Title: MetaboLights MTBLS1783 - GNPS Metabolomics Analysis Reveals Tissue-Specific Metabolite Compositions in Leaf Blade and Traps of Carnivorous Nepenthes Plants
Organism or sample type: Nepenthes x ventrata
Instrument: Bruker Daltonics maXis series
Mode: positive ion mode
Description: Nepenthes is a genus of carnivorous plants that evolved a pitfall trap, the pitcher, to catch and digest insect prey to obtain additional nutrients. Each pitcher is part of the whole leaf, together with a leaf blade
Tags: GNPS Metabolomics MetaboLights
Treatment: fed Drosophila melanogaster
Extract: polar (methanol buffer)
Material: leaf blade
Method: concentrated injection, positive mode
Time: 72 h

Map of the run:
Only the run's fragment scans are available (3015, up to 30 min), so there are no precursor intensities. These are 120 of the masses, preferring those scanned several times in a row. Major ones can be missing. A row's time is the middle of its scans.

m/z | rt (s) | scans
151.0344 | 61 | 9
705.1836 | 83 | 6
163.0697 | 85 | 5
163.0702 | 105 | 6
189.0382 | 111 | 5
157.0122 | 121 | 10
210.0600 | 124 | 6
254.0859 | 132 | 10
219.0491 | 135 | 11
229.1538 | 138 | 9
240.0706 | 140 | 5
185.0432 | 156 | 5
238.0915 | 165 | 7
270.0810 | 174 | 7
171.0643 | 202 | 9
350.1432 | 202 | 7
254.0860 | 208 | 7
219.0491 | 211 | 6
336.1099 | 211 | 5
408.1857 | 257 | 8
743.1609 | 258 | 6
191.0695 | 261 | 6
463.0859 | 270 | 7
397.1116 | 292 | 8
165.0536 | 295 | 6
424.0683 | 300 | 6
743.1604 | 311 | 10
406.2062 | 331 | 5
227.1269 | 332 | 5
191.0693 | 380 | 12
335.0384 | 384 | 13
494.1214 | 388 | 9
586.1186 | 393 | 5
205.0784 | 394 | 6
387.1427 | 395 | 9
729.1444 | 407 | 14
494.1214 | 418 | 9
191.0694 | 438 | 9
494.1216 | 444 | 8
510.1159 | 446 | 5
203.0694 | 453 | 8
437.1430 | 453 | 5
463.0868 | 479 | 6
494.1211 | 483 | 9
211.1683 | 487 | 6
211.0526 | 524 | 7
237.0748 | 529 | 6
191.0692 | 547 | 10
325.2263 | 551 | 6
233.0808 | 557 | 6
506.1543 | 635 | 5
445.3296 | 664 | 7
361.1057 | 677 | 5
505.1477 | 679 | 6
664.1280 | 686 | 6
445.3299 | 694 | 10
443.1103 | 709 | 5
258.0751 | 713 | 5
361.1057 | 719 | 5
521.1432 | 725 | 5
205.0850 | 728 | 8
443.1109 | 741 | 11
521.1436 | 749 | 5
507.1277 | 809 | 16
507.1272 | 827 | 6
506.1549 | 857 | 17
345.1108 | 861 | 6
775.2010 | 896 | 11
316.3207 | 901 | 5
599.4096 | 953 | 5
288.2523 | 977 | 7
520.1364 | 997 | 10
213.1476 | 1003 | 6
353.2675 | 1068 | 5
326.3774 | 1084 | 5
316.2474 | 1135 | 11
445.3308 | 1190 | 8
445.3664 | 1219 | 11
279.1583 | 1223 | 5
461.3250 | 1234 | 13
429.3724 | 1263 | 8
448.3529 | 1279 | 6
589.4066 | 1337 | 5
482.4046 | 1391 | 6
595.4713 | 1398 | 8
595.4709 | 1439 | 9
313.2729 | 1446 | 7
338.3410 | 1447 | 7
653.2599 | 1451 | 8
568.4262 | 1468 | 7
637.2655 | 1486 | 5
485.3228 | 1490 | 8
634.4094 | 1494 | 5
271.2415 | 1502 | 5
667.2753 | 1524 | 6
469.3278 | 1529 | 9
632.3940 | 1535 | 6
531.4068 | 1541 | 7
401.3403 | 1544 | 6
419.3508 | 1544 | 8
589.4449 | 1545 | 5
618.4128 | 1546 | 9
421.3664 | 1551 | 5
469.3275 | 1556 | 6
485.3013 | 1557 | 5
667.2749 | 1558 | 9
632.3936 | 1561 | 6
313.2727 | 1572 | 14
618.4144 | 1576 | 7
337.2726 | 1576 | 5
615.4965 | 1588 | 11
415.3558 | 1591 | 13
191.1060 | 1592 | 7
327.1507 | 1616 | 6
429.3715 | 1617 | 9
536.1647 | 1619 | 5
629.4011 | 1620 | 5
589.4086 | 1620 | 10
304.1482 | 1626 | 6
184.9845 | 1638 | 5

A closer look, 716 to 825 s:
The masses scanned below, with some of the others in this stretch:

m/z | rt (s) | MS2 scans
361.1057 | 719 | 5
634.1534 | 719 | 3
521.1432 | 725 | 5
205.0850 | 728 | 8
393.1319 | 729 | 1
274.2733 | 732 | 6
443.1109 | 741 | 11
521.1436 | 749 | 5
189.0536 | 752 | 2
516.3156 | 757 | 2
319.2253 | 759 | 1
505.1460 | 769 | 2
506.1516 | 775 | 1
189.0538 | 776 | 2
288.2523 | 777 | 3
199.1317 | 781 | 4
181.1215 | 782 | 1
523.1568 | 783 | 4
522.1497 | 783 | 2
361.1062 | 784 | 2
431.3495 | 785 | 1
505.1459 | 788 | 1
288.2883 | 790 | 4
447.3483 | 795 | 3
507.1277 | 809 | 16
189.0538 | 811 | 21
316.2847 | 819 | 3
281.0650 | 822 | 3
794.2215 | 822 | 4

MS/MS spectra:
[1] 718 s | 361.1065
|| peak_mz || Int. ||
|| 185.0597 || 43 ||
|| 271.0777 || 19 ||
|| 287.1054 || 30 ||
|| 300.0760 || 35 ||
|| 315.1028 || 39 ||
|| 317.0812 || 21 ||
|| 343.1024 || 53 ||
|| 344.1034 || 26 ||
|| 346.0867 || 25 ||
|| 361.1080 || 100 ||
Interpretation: Precursor loses CH2O2 to 315.1028. Tentative composition C22H17O5+.

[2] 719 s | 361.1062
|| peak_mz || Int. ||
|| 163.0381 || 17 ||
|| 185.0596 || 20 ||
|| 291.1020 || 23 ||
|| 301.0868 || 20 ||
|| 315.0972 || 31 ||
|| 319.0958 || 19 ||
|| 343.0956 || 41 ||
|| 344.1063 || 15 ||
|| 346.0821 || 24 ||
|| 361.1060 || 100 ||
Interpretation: Precursor loses H2O to 343.0956, C2H2O to 319.0958, C2H4O2 to 301.0868. The ion is C22H17O5+.

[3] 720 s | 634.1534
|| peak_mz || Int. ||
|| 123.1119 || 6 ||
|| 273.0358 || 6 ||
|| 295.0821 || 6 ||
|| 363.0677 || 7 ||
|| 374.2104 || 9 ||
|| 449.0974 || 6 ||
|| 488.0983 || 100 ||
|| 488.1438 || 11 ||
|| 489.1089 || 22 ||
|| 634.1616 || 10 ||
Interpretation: Precursor loses C6H10O4 to 488.0983. No formula scored well. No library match.

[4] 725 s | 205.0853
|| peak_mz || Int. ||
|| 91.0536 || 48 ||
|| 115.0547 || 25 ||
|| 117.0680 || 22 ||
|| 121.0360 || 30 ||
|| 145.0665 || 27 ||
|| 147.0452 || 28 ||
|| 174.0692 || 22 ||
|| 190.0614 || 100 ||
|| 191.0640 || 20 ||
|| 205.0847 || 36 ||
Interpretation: The ion is C12H13O3+.

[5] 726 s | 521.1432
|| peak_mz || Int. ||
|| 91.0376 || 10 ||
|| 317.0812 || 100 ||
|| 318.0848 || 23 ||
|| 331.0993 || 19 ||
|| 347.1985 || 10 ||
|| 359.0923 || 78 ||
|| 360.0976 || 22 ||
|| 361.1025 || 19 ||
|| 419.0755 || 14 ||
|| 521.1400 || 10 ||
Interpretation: Precursor loses C6H10O5 to 359.0923. No formula scored well. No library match.

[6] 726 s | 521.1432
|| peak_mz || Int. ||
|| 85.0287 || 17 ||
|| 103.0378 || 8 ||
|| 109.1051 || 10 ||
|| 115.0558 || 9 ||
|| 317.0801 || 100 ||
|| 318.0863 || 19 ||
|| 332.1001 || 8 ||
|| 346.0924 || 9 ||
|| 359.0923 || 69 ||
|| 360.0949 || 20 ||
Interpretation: Precursor loses C6H10O5 to 359.0923. By mass alone: 85.0287 C4H5O2+. No formula scored well. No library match.

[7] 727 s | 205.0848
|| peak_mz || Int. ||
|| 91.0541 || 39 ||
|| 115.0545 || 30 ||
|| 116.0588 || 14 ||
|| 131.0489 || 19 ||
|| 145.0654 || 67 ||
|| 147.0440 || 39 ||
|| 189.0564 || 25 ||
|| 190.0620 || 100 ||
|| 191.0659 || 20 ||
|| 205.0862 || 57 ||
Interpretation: Likely formula C12H12O3 ([M+H]+, ion C12H13O3+). (p = 0.96).
Ranked candidates for C12H12O3 [M+H]+: 6,8-dimethoxynaphthalen-1-ol, COc1cc(OC)c2c(O)cccc2c1 0.19 | not listed 0.81

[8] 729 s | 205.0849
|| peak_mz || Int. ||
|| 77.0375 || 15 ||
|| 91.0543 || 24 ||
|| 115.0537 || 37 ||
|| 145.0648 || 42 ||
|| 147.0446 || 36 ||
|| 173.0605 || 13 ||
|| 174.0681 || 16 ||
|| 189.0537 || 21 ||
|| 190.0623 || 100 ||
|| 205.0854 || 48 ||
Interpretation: Precursor loses C2H4O2 to 145.0648. The ion is C12H13O3+. A better scan would help confirm this. (p = 0.97)

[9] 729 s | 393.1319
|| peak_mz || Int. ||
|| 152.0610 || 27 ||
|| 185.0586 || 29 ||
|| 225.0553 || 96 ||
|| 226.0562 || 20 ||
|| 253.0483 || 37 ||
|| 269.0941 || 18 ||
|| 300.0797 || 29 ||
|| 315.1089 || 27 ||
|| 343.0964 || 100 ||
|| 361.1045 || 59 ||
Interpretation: Likely formula C23H20O6 ([M+H]+, ion C23H21O6+).

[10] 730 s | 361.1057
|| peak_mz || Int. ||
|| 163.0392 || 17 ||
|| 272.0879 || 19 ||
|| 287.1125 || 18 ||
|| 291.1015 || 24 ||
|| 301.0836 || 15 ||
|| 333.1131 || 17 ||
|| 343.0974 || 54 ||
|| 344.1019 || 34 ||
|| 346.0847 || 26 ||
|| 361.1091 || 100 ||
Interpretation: No formula scored well. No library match.

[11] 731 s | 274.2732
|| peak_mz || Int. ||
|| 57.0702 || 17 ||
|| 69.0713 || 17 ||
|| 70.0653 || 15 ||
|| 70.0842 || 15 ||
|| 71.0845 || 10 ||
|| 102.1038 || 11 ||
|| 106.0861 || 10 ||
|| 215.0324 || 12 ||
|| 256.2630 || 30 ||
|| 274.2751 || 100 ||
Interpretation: Precursor loses H2O to 256.2630. By mass alone: 106.0861 C4H12NO2+, 70.0653 C4H8N+, 57.0702 C4H9+. No formula scored well. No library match.

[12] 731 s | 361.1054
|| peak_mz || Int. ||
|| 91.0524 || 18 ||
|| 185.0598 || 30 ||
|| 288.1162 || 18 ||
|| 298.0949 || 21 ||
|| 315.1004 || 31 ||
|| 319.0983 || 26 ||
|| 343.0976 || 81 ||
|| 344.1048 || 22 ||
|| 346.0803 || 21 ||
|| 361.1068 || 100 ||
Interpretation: Precursor loses CH2O2 to 315.1004. Tentative composition C22H17O5+.

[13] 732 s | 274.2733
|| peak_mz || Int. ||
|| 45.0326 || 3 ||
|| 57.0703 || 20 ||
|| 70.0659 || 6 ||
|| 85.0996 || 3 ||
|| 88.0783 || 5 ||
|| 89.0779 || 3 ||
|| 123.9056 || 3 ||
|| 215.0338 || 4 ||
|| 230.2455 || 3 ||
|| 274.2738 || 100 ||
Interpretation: [M+H]+ of C16H35NO2; a weak lead is Lauryldiethanolamine, CCCCCCCCCCCCN(CCO)CCO or something close to it.

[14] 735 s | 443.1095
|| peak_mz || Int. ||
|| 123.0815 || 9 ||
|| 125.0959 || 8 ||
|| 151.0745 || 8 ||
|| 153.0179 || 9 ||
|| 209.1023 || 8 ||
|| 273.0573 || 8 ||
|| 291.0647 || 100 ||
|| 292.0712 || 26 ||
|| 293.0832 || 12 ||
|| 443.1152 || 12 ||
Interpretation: By mass alone: 125.0959 C8H13O+. No formula scored well. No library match.

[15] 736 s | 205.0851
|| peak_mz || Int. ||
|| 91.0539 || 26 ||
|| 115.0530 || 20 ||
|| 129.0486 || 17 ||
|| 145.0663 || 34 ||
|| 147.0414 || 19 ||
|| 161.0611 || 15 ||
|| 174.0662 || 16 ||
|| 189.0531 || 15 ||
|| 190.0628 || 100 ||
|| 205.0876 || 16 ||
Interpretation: The ion is C12H13O3+. A better scan would help confirm this. (p = 0.97)

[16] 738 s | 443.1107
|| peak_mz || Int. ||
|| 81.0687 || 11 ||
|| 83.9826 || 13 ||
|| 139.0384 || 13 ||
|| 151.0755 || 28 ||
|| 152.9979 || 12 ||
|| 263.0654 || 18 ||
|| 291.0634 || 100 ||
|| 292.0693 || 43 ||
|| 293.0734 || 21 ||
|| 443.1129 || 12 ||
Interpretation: By mass alone: 151.0755 C9H11O2+, 139.0384 C7H7O3+. No formula scored well. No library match.

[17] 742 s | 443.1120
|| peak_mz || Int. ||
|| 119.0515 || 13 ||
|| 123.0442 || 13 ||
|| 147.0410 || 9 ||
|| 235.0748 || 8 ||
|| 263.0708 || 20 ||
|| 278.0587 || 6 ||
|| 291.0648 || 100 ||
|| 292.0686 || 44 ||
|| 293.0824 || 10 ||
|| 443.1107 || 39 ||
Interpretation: By mass alone: 123.0442 C7H7O2+. No formula scored well. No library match.

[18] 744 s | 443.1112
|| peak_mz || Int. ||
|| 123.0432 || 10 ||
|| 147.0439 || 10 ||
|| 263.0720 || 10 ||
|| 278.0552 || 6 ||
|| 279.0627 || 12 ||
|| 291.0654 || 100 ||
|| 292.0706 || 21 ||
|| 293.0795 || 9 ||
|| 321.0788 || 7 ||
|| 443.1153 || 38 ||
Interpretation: No formula scored well. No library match.

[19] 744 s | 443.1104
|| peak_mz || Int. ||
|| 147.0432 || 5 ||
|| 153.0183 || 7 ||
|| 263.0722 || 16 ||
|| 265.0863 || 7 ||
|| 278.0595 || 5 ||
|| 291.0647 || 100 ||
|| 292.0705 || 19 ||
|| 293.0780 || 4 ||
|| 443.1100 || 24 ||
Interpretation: No formula scored well. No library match. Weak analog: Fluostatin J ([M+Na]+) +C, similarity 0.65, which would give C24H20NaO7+.

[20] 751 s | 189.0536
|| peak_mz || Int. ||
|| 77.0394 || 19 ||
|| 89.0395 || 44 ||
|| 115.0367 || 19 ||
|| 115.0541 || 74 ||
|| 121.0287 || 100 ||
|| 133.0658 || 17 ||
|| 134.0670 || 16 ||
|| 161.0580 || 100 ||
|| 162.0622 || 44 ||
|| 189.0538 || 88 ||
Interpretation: Precursor loses CO to 161.0580, C2H2O3 to 115.0541. The ion is C11H9O3+. A better scan would help confirm this.

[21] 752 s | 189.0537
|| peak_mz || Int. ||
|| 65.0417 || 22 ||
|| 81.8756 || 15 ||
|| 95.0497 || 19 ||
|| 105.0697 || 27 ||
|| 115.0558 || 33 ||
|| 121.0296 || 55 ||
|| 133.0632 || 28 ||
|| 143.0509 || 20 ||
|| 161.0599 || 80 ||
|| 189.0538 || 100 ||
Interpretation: Precursor loses CO to 161.0599. The ion is C11H9O3+. A better scan would help confirm this.

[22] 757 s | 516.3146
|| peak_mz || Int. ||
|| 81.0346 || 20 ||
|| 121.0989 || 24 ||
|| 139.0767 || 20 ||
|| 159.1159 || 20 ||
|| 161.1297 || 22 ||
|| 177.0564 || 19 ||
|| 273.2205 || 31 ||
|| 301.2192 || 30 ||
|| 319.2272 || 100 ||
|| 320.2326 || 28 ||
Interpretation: The ion is C26H46NO9+.

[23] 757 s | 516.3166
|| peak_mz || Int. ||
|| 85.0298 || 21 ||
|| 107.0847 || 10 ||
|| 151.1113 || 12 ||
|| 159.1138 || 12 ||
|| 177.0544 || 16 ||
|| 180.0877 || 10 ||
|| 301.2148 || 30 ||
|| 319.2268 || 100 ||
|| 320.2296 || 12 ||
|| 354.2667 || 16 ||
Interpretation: The ion is C26H46NO9+. A better scan would help confirm this. (p = 0.92).
Ranked candidates for C26H42O9 [M+NH4]+: andrographatoside, C=C1CCC2C(C)(C(=O)OC3OC(CO)C(O)C(O)C3O)CCCC2(C)C1CCC(=CCO)CO 0.11 | CC1(CCOC2OC(CO)C(O)C(O)C2O)CCC2C(C=O)(CC3C(C)(C(=O)O)CCCC23C)C1 0.05 | CC1(C(=O)O)CCCC2(C)C3CCC4CC3(CCC12)CC4(O)COC1OC(CO)C(O)C(O)C1O 0.03 | C=C1CCCC2C1(C(=O)OC1OC(CO)C(O)C(O)C1O)CCC(C)C2(C)CCC(=CCO)CO 0.03 | not listed 0.78

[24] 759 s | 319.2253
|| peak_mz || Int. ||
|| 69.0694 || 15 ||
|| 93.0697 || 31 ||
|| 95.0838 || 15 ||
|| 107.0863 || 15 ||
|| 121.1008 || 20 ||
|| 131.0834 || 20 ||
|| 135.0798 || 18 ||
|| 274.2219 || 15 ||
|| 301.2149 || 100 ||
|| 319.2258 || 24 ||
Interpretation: Precursor loses H2O to 301.2149. By mass alone: 135.0798 C9H11O+, 121.1008 C9H13+, 93.0697 C7H9+, 69.0694 C5H9+. No formula scored well. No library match.

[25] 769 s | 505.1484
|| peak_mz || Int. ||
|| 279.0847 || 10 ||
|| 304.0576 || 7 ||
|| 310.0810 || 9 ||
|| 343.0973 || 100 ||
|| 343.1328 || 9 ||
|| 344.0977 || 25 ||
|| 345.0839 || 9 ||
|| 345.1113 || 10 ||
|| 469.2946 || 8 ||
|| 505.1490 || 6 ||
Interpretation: Precursor loses C6H10O5 to 343.0973. Formula candidates: C25H27N2NaO6P+, score 0.09. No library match.

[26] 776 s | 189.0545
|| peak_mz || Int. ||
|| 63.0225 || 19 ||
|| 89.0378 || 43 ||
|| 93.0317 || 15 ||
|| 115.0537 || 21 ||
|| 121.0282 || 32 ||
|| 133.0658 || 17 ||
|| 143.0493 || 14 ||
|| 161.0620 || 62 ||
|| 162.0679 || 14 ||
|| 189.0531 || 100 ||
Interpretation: Precursor loses CH2O2 to 143.0493, C2H2O3 to 115.0537. The ion is C11H9O3+.

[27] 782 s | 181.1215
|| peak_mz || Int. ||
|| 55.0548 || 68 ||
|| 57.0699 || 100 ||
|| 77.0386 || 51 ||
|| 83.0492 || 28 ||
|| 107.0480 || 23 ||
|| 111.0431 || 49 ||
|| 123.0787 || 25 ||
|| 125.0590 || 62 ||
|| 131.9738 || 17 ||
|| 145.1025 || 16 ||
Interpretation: Precursor loses C4H8 to 125.0590. Likely formula C11H16O2 ([M+H]+, ion C11H17O2+). (p = 0.82)

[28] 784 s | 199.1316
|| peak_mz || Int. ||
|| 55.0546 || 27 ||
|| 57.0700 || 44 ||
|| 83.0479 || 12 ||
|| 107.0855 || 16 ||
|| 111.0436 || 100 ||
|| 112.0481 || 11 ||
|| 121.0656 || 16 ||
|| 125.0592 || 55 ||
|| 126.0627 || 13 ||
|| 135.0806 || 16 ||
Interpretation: Likely formula C11H18O3 ([M+H]+, ion C11H19O3+). (p = 0.96)

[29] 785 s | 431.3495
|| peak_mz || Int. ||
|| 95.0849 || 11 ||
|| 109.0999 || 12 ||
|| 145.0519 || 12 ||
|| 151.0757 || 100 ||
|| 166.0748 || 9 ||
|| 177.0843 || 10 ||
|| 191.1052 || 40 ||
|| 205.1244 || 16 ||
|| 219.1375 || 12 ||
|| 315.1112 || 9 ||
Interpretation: Tentative composition C28H47O3+. A better scan would help confirm this. (p = 0.76).
Ranked candidates for C28H46O3 [M+H]+: Cc1c(O)cc2c(c1C)OC(C)(C(=O)CCC(C)CCCC(C)CCCC(C)C)CC2 (in silico) 0.05 | Cc1c(O)cc2c(c1C)OC(C)(CCCC(C)CCCC(C)CCCC(C)C)CC2=O 0.04 | Cc1cc(O)c(C=O)c2c1OC(C)(CCCC(C)CCCC(C)CCCC(C)C)CC2 0.03 | not listed 0.88

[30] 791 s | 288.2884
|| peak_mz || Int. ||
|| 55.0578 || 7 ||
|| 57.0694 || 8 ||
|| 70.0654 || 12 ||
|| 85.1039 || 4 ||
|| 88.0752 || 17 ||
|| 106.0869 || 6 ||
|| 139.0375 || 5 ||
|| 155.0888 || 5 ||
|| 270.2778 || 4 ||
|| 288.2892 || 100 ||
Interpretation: Precursor loses H2O to 270.2778. Likely formula C17H37NO2 ([M+H]+, ion C17H38NO2+).

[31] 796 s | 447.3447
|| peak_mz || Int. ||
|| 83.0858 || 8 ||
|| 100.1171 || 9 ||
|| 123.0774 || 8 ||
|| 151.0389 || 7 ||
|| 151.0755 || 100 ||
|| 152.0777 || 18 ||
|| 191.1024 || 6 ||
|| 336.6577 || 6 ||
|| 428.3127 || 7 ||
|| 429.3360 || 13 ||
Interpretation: Precursor loses H2O to 429.3360. Likely formula C28H46O4 ([M+H]+, ion C28H47O4+). (p = 0.72).
Ranked candidates for C28H46O4 [M+H]+: 13'-Carboxy-gamma-tocopherol, Cc1c(O)cc2c(c1C)OC(C)(CCCC(C)CCCC(C)CCCC(C)C(=O)O)CC2 0.28 | COc1cc(C)c2c(c1)CCC(C)(CCCC(C)CCCC(C)CCCC(C)C(=O)O)O2 0.04 | not listed 0.68

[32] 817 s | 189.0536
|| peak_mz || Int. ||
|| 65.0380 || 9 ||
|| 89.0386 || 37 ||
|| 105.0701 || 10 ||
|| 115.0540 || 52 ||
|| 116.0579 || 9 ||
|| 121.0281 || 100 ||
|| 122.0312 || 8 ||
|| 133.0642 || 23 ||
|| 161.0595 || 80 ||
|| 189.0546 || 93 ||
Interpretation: Tentative: Plumbagin (C11H8O3, [M+H]+), C1(=O)C(C)=CC(=O)c2c(O)cccc21, or a close isomer.

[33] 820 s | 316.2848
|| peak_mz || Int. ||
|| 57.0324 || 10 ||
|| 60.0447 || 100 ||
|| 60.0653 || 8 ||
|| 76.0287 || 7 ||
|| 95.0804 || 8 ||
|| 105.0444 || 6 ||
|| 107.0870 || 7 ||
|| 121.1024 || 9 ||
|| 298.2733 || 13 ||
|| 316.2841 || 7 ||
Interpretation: Likely formula C18H37NO3 ([M+H]+, ion C18H38NO3+). A better scan would help confirm this. (p = 0.72)

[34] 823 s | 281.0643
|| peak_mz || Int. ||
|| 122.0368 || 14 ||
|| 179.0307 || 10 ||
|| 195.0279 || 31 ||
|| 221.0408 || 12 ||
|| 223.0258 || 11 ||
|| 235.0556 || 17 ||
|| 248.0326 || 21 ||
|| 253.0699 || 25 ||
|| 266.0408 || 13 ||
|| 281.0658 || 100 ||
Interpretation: Precursor loses CO to 253.0699. The ion is C13H13O7+.

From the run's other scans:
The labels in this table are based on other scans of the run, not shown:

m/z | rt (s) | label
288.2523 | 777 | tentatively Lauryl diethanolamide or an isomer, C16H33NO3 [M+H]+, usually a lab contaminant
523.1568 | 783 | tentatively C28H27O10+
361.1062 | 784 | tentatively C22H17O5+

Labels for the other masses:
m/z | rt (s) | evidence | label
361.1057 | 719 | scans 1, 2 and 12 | tentatively C22H17O5+
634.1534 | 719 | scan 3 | no label
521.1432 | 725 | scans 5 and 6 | no label
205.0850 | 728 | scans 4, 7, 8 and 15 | probably C12H12O3 [M+H]+
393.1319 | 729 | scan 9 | probably C23H20O6 [M+H]+
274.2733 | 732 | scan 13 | tentatively Lauryldiethanolamine or an isomer, C16H35NO2 [M+H]+, usually a lab contaminant
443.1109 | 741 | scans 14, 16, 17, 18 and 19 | no label
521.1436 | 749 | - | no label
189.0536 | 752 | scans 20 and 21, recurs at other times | probably C11H9O3+ (perhaps background, or a peak's tail)
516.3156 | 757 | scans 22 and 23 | probably C26H46NO9+
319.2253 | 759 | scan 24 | no label
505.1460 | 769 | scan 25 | no label
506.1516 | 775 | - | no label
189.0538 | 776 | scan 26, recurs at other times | probably C11H9O3+ (perhaps background, or a peak's tail)
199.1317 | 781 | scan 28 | probably C11H18O3 [M+H]+
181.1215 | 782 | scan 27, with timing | probably [M+H-H2O]+ of the molecule that gives 199.1317 (C11H18O3)
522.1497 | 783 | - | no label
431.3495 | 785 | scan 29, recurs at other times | tentatively C28H47O3+ (perhaps background, or a peak's tail)
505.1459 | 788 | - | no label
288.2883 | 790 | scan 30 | probably C17H37NO2 [M+H]+
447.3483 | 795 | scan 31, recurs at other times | probably C28H46O4 [M+H]+ (perhaps background, or a peak's tail)
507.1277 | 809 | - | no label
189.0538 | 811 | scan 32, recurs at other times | tentatively Plumbagin or an isomer, C11H8O3 [M+H]+ (perhaps background, or a peak's tail)
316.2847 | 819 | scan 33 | probably C18H37NO3 [M+H]+
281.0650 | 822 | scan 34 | probably C13H13O7+
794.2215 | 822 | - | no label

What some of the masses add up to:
- At 781 s, 2 masses probably come from one molecule, C11H18O3: 199.1317 [M+H]+ and 181.1215 [M+H-H2O]+.